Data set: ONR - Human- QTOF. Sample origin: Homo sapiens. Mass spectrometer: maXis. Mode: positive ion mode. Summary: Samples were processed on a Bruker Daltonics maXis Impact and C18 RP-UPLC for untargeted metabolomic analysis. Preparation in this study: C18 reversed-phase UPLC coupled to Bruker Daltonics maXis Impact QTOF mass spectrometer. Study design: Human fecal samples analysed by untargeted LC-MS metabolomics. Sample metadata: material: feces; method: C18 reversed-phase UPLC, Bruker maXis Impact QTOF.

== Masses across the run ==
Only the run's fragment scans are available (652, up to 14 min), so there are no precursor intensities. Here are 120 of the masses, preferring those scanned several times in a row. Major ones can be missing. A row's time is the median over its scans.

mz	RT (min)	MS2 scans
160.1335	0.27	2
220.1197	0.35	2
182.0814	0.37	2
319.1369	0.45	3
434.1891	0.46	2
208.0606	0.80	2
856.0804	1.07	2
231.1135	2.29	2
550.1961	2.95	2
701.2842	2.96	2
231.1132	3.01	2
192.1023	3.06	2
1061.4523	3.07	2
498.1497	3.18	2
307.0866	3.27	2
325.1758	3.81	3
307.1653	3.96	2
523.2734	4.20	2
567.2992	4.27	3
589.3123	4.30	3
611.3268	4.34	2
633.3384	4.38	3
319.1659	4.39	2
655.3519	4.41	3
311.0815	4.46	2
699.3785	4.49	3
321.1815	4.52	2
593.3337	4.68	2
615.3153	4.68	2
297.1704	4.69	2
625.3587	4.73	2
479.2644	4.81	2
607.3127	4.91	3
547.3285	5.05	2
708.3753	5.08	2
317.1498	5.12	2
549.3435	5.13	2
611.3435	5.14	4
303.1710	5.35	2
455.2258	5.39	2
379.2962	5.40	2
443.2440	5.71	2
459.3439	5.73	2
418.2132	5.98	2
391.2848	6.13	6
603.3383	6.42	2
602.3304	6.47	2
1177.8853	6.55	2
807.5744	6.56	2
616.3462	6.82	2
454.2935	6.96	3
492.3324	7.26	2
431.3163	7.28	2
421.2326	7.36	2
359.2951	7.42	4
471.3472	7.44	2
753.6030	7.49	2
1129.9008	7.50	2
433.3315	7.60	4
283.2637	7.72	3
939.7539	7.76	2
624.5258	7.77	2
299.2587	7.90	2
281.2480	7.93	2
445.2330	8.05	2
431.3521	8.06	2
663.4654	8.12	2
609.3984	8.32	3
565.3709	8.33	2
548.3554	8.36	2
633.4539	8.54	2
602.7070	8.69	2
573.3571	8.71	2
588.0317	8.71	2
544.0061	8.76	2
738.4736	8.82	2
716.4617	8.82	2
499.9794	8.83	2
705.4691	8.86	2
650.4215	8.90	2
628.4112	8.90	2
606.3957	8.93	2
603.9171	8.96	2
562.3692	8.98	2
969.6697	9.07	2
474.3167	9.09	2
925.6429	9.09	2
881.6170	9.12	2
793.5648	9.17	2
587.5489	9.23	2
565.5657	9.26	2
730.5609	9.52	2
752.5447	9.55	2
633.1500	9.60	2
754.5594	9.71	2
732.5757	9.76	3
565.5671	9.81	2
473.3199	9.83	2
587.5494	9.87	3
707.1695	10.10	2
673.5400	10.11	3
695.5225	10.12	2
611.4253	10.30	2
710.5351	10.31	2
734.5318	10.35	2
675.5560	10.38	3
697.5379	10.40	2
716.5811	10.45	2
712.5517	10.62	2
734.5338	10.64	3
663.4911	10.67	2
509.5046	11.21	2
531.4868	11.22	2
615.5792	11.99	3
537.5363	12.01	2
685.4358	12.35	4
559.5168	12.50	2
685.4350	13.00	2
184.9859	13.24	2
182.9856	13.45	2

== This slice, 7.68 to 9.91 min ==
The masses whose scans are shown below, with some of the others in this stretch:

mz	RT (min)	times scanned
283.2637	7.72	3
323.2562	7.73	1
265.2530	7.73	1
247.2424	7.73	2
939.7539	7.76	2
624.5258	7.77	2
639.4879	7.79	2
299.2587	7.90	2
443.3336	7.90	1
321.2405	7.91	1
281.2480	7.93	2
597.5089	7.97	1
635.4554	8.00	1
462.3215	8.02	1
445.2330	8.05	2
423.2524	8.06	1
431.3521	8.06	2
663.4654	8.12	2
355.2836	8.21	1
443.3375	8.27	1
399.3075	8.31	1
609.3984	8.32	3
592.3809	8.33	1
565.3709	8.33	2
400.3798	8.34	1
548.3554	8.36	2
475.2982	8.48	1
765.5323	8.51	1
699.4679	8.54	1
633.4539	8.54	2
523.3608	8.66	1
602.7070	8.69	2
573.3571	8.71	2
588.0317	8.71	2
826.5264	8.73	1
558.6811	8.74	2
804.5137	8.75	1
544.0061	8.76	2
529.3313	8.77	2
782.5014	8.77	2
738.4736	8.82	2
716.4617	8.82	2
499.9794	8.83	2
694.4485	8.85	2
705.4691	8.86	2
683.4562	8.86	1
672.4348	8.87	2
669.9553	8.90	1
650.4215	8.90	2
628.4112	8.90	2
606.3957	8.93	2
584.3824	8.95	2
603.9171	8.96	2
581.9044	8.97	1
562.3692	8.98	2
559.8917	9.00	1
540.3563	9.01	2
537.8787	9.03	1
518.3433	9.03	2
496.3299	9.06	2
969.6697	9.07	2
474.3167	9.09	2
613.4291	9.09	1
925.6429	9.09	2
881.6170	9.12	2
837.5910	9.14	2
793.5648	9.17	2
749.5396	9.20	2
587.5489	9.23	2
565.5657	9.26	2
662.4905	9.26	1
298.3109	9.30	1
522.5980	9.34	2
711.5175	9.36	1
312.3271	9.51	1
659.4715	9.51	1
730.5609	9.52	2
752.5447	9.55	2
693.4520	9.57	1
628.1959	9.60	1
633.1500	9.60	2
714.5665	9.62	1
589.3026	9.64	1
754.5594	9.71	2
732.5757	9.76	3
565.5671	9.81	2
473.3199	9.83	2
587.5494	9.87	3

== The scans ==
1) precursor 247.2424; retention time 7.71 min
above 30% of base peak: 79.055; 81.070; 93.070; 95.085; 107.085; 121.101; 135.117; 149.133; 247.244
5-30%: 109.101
Composition C18H31+; not identified further.
Peak assignments: 79.055 C6H7+ (C12H24 lost) | 81.070 C6H9+ (C12H22 lost) | 93.070 C7H9+ (C11H22 lost) | 95.085 C7H11+ (C11H20 lost) | 107.085 C8H11+ (C10H20 lost) | 109.101 C8H13+ (C10H18 lost) | 121.101 C9H13+ (C9H18 lost) | 135.117 C10H15+ (C8H16 lost) | 149.133 C11H17+ (C7H14 lost) | 247.244 C18H31+ (precursor)

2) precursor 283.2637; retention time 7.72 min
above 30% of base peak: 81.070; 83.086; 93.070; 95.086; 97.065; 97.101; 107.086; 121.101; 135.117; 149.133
Composition C18H35O2+; not identified further. Class: Fatty Acyls.
Peak assignments: 81.070 C6H9+ | 83.086 C6H11+ | 93.070 C7H9+ | 95.086 C7H11+ (C11H24O2 lost) | 97.065 C6H9O+ (C12H26O lost) | 97.101 C7H13+ (C11H22O2 lost) | 107.086 C8H11+ | 121.101 C9H13+ | 135.117 C10H15+ | 149.133 C11H17+

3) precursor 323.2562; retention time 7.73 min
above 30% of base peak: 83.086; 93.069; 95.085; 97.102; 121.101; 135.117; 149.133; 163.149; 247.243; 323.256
Tentative composition C18H36NaO3+.
Possible structures for C18H36O3 [M+Na]+ (probability): 18-hydroxyoctadecanoic acid, O=C(O)CCCCCCCCCCCCCCCCCO: 0.24 | 10(S)-Hydroxyoctadecanoic acid, CCCCCCCCC(O)CCCCCCCCC(=O)O: 0.11 | 9-hydroxy-octadecanoate, CCCCCCCCCC(O)CCCCCCCC(=O)O: 0.04 | 11-Hydroxystearic acid, CCCCCCCC(O)CCCCCCCCCC(=O)O: 0.04 | none of these: 0.57
Peak assignments: 83.086 C6H11+ | 93.069 C7H9+ | 95.085 C7H11+ | 97.102 C7H13+ | 121.101 C9H13+ | 135.117 C10H15+ | 149.133 C11H17+ | 163.149 C12H19+ | 247.243 C18H31+ | 323.256 C18H36NaO3+ (precursor)

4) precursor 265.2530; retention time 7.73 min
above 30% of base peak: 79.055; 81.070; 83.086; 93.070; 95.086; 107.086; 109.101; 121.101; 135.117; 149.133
Composition C18H33O+; not identified further.
Peak assignments: 79.055 C6H7+ (C12H26O lost) | 81.070 C6H9+ (C12H24O lost) | 83.086 C6H11+ (C12H22O lost) | 93.070 C7H9+ (C11H24O lost) | 95.086 C7H11+ (C11H22O lost) | 107.086 C8H11+ (C10H22O lost) | 109.101 C8H13+ (C10H20O lost) | 121.101 C9H13+ (C9H20O lost) | 135.117 C10H15+ (C8H18O lost) | 149.133 C11H17+ (C7H16O lost)

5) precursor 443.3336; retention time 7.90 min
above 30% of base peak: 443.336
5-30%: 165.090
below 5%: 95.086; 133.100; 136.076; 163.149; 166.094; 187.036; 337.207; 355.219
Low-mass fragments fit 163.149 C12H19+, 95.086 C7H11+.

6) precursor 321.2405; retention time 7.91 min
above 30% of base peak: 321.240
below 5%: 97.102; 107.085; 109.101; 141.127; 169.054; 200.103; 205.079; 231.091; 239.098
Composition C18H34NaO3+; not identified further. This ion alone may not settle the call.

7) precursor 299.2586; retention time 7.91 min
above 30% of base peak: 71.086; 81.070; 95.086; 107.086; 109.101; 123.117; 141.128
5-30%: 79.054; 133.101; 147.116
Composition C18H35O3+; not identified further. Class: Fatty Acyls.
Peak assignments: 71.086 C5H11+ | 79.054 C6H7+ | 81.070 C6H9+ | 95.086 C7H11+ | 107.086 C8H11+ | 109.101 C8H13+ (C10H22O3 lost) | 123.117 C9H15+ (C9H20O3 lost) | 133.101 C10H13+ | 141.128 C9H17O+ (C9H18O2 lost) | 147.116 C11H15+

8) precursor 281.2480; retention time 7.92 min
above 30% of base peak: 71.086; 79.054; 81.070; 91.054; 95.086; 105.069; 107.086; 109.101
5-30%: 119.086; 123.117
Composition C18H33O2+; not identified further. Class: Fatty Acyls.
Peak assignments: 71.086 C5H11+ | 79.054 C6H7+ | 81.070 C6H9+ | 91.054 C7H7+ | 95.086 C7H11+ (C11H22O2 lost) | 105.069 C8H9+ | 107.086 C8H11+ (C10H22O2 lost) | 109.101 C8H13+ (C10H20O2 lost) | 119.086 C9H11+ | 123.117 C9H15+ (C9H18O2 lost)

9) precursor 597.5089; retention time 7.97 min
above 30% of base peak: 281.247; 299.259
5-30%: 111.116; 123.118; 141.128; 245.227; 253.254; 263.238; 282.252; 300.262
Composition C36H69O6+; not identified further. Class: Fatty Acyls.
Peak assignments: 111.116 C8H15+ | 123.118 C9H15+ | 141.128 C9H17O+ | 245.227 C18H29+ | 253.254 C17H33O+ | 263.238 C18H31O+ | 281.247 C18H33O2+ | 299.259 C18H35O3+

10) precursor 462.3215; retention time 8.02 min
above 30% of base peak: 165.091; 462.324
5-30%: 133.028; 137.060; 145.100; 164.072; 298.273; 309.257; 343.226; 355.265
Composition C27H44NO5+; not identified further.
Peak assignments: 133.028 C8H5O2+ | 137.060 C8H9O2+ | 165.091 C10H13O2+ | 343.226 C22H31O3+ (C5H13NO2 lost) | 355.265 C24H35O2+ (C3H9NO3 lost) | 462.324 C27H44NO5+ (precursor)

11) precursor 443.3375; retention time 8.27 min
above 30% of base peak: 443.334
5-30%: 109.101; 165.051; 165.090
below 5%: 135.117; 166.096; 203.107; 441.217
Low-mass fragments fit 135.117 C10H15+, 109.101 C8H13+.

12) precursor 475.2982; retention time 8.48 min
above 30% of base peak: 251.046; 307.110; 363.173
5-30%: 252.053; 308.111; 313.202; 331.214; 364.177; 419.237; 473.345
C28H44O4P+; most likely C28H43O4P as [M+H]+. No structure assigned. Class: Organic phosphoric acids and derivatives.
Peak assignments: 307.110 C16H20O4P+ (C12H24 lost) | 363.173 C20H28O4P+ (C8H16 lost) | 419.237 C24H36O4P+ (C4H8 lost)

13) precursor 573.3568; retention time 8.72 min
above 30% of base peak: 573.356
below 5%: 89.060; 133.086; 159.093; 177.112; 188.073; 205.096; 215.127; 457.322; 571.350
Low-mass fragments fit 159.093 C10H11N2+, 89.060 C4H9O2+. Commonly read as 159.093 (tryptophan immonium), 89.060 (polyethylene glycol unit), though other structures fit.

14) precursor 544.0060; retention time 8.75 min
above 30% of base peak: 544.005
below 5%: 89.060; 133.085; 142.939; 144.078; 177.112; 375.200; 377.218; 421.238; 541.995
Low-mass fragments fit 89.060 C4H9O2+. Commonly read as 89.060 (polyethylene glycol unit), though other structures fit.

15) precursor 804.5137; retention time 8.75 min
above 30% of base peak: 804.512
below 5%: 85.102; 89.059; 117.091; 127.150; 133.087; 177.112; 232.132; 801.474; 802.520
Low-mass fragments fit 133.087 C6H13O3+, 117.091 C6H13O2+, 89.059 C4H9O2+, 85.102 C6H13+. Commonly read as 133.087 (polyethylene glycol unit), 89.059 (polyethylene glycol unit), though other structures fit.

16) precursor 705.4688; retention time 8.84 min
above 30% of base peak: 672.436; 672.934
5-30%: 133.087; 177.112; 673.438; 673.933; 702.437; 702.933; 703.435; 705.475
Low-mass fragments fit 133.087 C6H13O3+.

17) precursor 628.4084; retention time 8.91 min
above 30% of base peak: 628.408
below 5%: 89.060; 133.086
Tentative composition C30H62NO10S+.
Possible structures for C30H58O10S [M+NH4]+ (probability): CCCCCCCCC=CCCCCCCCCOCCOCCOCCOCCOCCOC(=O)CS(=O)(=O)O: 0.35 | none of these: 0.65
Peak assignments: 89.060 C4H9O2+ | 133.086 C6H13O3+ | 628.408 C30H62NO10S+ (precursor)

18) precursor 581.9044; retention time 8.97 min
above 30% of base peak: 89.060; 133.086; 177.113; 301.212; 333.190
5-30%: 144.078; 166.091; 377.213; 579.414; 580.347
Low-mass fragments fit 133.086 C6H13O3+, 89.060 C4H9O2+. Commonly read as 133.086 (polyethylene glycol unit), 89.060 (polyethylene glycol unit), though other structures fit.

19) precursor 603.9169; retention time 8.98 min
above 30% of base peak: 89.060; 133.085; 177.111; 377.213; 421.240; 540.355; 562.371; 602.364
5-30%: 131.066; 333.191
Low-mass fragments fit 89.060 C4H9O2+. Commonly read as 89.060 (polyethylene glycol unit), though other structures fit.

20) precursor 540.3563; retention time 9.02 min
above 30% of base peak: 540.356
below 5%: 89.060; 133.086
Tentative composition C26H54NO8S+.
Possible structures for C26H50O8S [M+NH4]+ (probability): CCCCCCCCC=CCCCCCCCCOCCOCCOCCOC(=O)CS(=O)(=O)O: 0.35 | none of these: 0.65
Peak assignments: 89.060 C4H9O2+ | 133.086 C6H13O3+ | 540.356 C26H54NO8S+ (precursor)

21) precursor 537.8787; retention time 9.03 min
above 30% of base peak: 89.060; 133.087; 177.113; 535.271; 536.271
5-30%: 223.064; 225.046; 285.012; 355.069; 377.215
Low-mass fragments fit 133.087 C6H13O3+, 89.060 C4H9O2+. Commonly read as 133.087 (polyethylene glycol unit), 89.060 (polyethylene glycol unit), though other structures fit.

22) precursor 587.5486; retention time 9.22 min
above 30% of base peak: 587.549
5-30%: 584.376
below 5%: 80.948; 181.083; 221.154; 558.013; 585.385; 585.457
Composition C36H72N2NaO2+; not identified further. This ion alone may not settle the call.

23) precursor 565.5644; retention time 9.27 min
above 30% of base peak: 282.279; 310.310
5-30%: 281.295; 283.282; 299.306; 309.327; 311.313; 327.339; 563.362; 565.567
[M+H]+ of C36H72N2O2; probably N-[2-(hexadecanoylamino)ethyl]octadecanamide, CCCCCCCCCCCCCCCCCC(=O)NCCNC(=O)CCCCCCCCCCCCCCC or a near isomer. Class: Fatty Acyls.
Peak assignments: 281.295 C18H37N2+ | 282.279 C18H36NO+ | 299.306 C18H39N2O+ | 309.327 C20H41N2+ | 310.310 C20H40NO+ | 327.339 C20H43N2O+ | 565.567 C36H73N2O2+ (precursor)

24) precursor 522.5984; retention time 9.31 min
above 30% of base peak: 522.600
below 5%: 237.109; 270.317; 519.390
Composition C36H76N+; not identified further.

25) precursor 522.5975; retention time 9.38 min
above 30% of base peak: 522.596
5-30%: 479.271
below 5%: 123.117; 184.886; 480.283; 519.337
Composition C36H76N+; not identified further.

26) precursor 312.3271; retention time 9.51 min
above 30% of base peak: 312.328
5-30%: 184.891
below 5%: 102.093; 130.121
Composition C20H42NO+; not identified further. A better scan would help confirm this.

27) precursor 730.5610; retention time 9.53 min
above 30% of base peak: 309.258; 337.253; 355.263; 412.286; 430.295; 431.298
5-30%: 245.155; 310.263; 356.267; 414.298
C44H76NO7+; most likely C44H75NO7 as [M+H]+. No structure assigned. Class: Steroids and steroid derivatives.
Possible structures for C44H75NO7 [M+H]+ (probability): CCCCCCC(O)CCCCCCCCCCC(=O)OC1CCC2(C)C(CCC3C2CC(=O)C2(C)C(C(C)CCC(=O)NCC(=O)O)CCC32)C1 (in silico): 0.22 | none of these: 0.78
Peak assignments: 245.155 C16H21O2+ | 309.258 C23H33+ | 337.253 C24H33O+ | 355.263 C24H35O2+ | 412.286 C26H38NO3+ | 430.295 C26H40NO4+

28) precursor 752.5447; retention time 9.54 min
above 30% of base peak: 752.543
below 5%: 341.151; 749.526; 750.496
Comes out with scan 27, and together they fit one molecule, C44H75NO7, as [M+H]+ there and [M+Na]+ here. So this ion is probably C44H75NNaO7+.

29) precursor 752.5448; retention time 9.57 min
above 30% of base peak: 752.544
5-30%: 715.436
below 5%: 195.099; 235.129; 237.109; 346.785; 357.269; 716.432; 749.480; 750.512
Elutes with scan 27, and the two masses fit one molecule, C44H75NO7, as [M+H]+ there and [M+Na]+ here. The ion is then C44H75NNaO7+.

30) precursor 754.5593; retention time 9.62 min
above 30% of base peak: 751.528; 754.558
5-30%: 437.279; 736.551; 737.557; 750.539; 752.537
Tentative composition C44H77NNaO7+. This ion alone may not settle the call.

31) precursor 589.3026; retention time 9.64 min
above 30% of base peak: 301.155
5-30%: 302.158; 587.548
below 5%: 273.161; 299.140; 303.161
C33H41N4O6+; most likely C33H40N4O6 as [M+H]+. No structure assigned.
Possible structures for C33H40N4O6 [M+H]+ (probability): CCC1=C(C)C(=Cc2[nH]c(Cc3[nH]c(C=C4NC(=O)C(CC)=C4C)c(C)c3CCC(=O)O)c(CCC(=O)O)c2C)NC1=O: 0.25 | CCC1=C(C)C(=Cc2[nH]c(Cc3[nH]c(C=C4NC(=O)C(C)=C4CC)c(C)c3CCC(=O)O)c(CCC(=O)O)c2C)NC1=O: 0.20 | CCC1=C(C)C(=O)N=C1Cc1[nH]c(Cc2[nH]c(CC3=NC(=O)C(C)=C3CC)c(C)c2CCC(=O)O)c(CCC(=O)O)c1C: 0.06 | CCC1=C(C)C(=O)NC1=Cc1[nH]c(Cc2[nH]c(CC3=NC(=O)C(C)=C3CC)c(CCC(=O)O)c2C)c(C)c1CCC(=O)O: 0.04 | none of these: 0.45
Peak assignments: 301.155 C17H21N2O3+

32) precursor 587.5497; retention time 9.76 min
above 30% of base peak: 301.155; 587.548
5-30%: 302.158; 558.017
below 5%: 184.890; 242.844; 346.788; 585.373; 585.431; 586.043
Composition C36H72N2NaO2+; not identified further. This ion alone may not settle the call.

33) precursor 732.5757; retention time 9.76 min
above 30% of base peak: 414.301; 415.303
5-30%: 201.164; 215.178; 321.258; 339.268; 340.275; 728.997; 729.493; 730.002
C44H78NO7+; most likely C44H77NO7 as [M+H]+. No structure assigned. A better scan would help confirm this.
Possible structures for C44H77NO7 [M+H]+ (probability): CCCCCCC(O)CCCCCCCCCCC(=O)OC1CCC2(C)C(CCC3C2CC(O)C2(C)C(C(C)CCC(=O)NCC(=O)O)CCC32)C1 (in silico): 0.13 | none of these: 0.87
Peak assignments: 201.164 C15H21+ | 321.258 C24H33+ | 339.268 C24H35O+ | 414.301 C26H40NO3+

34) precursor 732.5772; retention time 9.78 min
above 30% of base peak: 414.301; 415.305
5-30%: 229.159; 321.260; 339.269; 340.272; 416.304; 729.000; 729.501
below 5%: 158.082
C44H78NO7+; most likely C44H77NO7 as [M+H]+. No structure assigned.
Possible structures for C44H77NO7 [M+H]+ (probability): CCCCCCC(O)CCCCCCCCCCC(=O)OC1CCC2(C)C(CCC3C2CC(O)C2(C)C(C(C)CCC(=O)NCC(=O)O)CCC32)C1 (in silico): 0.16 | none of these: 0.84
Peak assignments: 158.082 C7H12NO3+ | 229.159 C16H21O+ | 321.260 C24H33+ | 339.269 C24H35O+ | 414.301 C26H40NO3+

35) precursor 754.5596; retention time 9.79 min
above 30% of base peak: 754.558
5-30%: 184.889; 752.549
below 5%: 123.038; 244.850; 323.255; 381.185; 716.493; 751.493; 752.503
Appears at about the same time as scan 33, and together they fit one molecule, C44H77NO7, as [M+H]+ there and [M+Na]+ here. The ion is then C44H77NNaO7+.

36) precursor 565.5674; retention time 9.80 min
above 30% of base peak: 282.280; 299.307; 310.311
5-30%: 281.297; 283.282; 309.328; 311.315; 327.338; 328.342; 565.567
[M+H]+ of C36H72N2O2; probably N-[2-(hexadecanoylamino)ethyl]octadecanamide, CCCCCCCCCCCCCCCCCC(=O)NCCNC(=O)CCCCCCCCCCCCCCC or a near isomer. Class: Fatty Acyls.
Peak assignments: 281.297 C18H37N2+ | 282.280 C18H36NO+ | 299.307 C18H39N2O+ | 309.328 C20H41N2+ | 310.311 C20H40NO+ | 327.338 C20H43N2O+ | 565.567 C36H73N2O2+ (precursor)

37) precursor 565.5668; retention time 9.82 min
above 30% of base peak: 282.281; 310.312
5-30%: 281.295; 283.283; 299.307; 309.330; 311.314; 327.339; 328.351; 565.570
[M+H]+ of C36H72N2O2; probably N-[2-(hexadecanoylamino)ethyl]octadecanamide, CCCCCCCCCCCCCCCCCC(=O)NCCNC(=O)CCCCCCCCCCCCCCC or a near isomer. A better scan would help confirm this.
Peak assignments: 281.295 C18H37N2+ | 282.281 C18H36NO+ | 299.307 C18H39N2O+ | 310.312 C20H40NO+ | 327.339 C20H43N2O+ | 565.570 C36H73N2O2+ (precursor)

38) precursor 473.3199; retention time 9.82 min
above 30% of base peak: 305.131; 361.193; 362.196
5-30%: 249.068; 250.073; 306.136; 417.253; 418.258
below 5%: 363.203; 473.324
C29H46O3P+; most likely C29H45O3P as [M+H]+. No structure assigned. Class: Benzene and substituted derivatives.
Possible structures for C29H45O3P [M+H]+ (probability): CC(C)(C)c1ccc(OP(C)(=O)Oc2ccc(C(C)(C)C)cc2C(C)(C)C)c(C(C)(C)C)c1: 0.25 | bis(2,4-ditert-butylphenyl) methyl phosphite, COP(Oc1ccc(C(C)(C)C)cc1C(C)(C)C)Oc1ccc(C(C)(C)C)cc1C(C)(C)C: 0.14 | Cc1cc(C(C)(C)C)c(OP(O)Oc2ccc(C(C)(C)C)cc2C(C)(C)C)c(C(C)(C)C)c1: 0.11 | none of these: 0.50
Peak assignments: 249.068 C13H14O3P+ | 305.131 C17H22O3P+ (C12H24 lost) | 361.193 C21H30O3P+ (C8H16 lost) | 473.324 C29H46O3P+ (precursor)

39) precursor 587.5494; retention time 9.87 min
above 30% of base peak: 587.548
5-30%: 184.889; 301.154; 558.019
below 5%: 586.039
Comes out with scan 36, and together they fit one molecule, C36H72N2O2, as [M+H]+ there and [M+Na]+ here. So this ion is probably C36H72N2NaO2+.

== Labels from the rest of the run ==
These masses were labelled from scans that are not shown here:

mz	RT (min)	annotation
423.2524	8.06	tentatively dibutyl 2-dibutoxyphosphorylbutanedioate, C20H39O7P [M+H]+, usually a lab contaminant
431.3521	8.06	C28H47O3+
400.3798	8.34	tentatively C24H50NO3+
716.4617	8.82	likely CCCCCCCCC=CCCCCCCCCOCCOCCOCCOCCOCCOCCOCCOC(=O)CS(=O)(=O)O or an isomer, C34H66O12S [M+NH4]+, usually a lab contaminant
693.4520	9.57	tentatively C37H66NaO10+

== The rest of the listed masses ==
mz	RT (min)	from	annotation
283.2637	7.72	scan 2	C18H35O2+
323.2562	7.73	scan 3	tentatively C18H36NaO3+
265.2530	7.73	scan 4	C18H33O+
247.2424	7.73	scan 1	C18H31+
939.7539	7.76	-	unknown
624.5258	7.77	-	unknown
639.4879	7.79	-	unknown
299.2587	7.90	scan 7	C18H35O3+
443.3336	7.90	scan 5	unknown
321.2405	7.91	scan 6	probably C18H34NaO3+
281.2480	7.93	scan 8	C18H33O2+
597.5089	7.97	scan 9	C36H69O6+
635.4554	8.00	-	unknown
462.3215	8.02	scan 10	C27H44NO5+
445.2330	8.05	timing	probably [M+Na]+ of the molecule that gives 423.2524 (tentatively dibutyl 2-dibutoxyphosphorylbutanedioate), usually a lab contaminant
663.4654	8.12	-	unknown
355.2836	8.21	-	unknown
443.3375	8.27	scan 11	unknown
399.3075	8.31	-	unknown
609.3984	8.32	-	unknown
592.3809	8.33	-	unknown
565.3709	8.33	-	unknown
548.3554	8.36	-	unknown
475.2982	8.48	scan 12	probably C28H43O4P [M+H]+
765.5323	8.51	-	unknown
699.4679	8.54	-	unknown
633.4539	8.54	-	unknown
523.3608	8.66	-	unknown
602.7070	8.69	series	probably an ethoxylated polymer, one of a series with steps of C2H4O
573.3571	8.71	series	probably an ethoxylated polymer, one of a series with steps of C2H4O
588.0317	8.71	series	probably an ethoxylated polymer, one of a series with steps of C2H4O
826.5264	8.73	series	probably an ethoxylated polymer, one of a series with steps of C2H4O
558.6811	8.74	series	probably an ethoxylated polymer, one of a series with steps of C2H4O
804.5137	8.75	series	probably an ethoxylated polymer, one of a series with steps of C2H4O
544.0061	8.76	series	probably an ethoxylated polymer, one of a series with steps of C2H4O
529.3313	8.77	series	probably an ethoxylated polymer, one of a series with steps of C2H4O
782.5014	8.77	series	probably an ethoxylated polymer, one of a series with steps of C2H4O
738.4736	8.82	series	probably an ethoxylated polymer, one of a series with steps of C2H4O
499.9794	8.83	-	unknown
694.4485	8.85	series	probably an ethoxylated polymer, one of a series with steps of C2H4O
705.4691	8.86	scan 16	unknown
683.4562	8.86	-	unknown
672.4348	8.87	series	probably an ethoxylated polymer, one of a series with steps of C2H4O
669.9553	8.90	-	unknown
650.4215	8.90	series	probably an ethoxylated polymer, one of a series with steps of C2H4O
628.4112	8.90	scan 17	tentatively C30H62NO10S+, in a PEG-type series, so probably a contaminant
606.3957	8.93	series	probably an ethoxylated polymer, one of a series with steps of C2H4O
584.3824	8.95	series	probably an ethoxylated polymer, one of a series with steps of C2H4O
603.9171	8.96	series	probably an ethoxylated polymer, one of a series with steps of C2H4O
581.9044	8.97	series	probably an ethoxylated polymer, one of a series with steps of C2H4O
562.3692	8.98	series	probably an ethoxylated polymer, one of a series with steps of C2H4O
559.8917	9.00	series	probably an ethoxylated polymer, one of a series with steps of C2H4O
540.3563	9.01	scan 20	tentatively C26H54NO8S+, in a PEG-type series, so probably a contaminant
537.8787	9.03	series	probably an ethoxylated polymer, one of a series with steps of C2H4O
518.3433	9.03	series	probably an ethoxylated polymer, one of a series with steps of C2H4O
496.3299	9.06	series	probably an ethoxylated polymer, one of a series with steps of C2H4O
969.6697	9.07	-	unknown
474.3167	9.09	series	probably an ethoxylated polymer, one of a series with steps of C2H4O
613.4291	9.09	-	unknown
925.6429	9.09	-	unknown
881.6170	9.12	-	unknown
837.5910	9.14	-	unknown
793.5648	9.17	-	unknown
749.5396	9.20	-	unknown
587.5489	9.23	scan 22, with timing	probably [M+Na]+ of the molecule that gives 565.5657 (likely N-[2-(hexadecanoylamino)ethyl]octadecanamide or an isomer), usually a lab contaminant
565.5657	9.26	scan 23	likely N-[2-(hexadecanoylamino)ethyl]octadecanamide or an isomer, C36H72N2O2 [M+H]+, usually a lab contaminant
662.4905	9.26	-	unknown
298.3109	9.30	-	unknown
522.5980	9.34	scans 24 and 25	probably C36H76N+
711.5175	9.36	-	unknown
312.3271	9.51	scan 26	probably C20H42NO+
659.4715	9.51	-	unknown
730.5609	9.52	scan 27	probably C44H75NO7 [M+H]+
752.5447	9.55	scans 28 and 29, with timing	probably [M+Na]+ of the molecule that gives 730.5609 (C44H75NO7)
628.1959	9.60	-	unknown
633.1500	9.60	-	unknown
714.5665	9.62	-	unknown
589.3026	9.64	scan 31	probably C33H40N4O6 [M+H]+
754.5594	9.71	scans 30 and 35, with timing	probably [M+Na]+ of the molecule that gives 732.5757 (C44H77NO7)
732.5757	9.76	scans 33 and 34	probably C44H77NO7 [M+H]+
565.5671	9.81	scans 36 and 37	likely N-[2-(hexadecanoylamino)ethyl]octadecanamide or an isomer, C36H72N2O2 [M+H]+, usually a lab contaminant
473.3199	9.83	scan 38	probably C29H45O3P [M+H]+
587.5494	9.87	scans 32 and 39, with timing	probably [M+Na]+ of the molecule that gives 565.5671 (likely N-[2-(hexadecanoylamino)ethyl]octadecanamide or an isomer), usually a lab contaminant

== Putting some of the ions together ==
- At 8.06 min, 2 masses probably come from one molecule, tentatively dibutyl 2-dibutoxyphosphorylbutanedioate (C20H39O7P), usually a lab contaminant: 423.2524 [M+H]+ and 445.2330 [M+Na]+.
- At 9.26 min, 2 masses probably come from one molecule, likely N-[2-(hexadecanoylamino)ethyl]octadecanamide or an isomer (C36H72N2O2), usually a lab contaminant: 565.5657 [M+H]+ and 587.5489 [M+Na]+.
- At 9.52 min, 2 masses probably come from one molecule, C44H75NO7: 730.5609 [M+H]+ and 752.5447 [M+Na]+.
- At 9.76 min, 2 masses probably come from one molecule, C44H77NO7: 732.5757 [M+H]+ and 754.5594 [M+Na]+.
- At 9.81 min, 2 masses probably come from one molecule, likely N-[2-(hexadecanoylamino)ethyl]octadecanamide or an isomer (C36H72N2O2), usually a lab contaminant: 565.5671 [M+H]+ and 587.5494 [M+Na]+.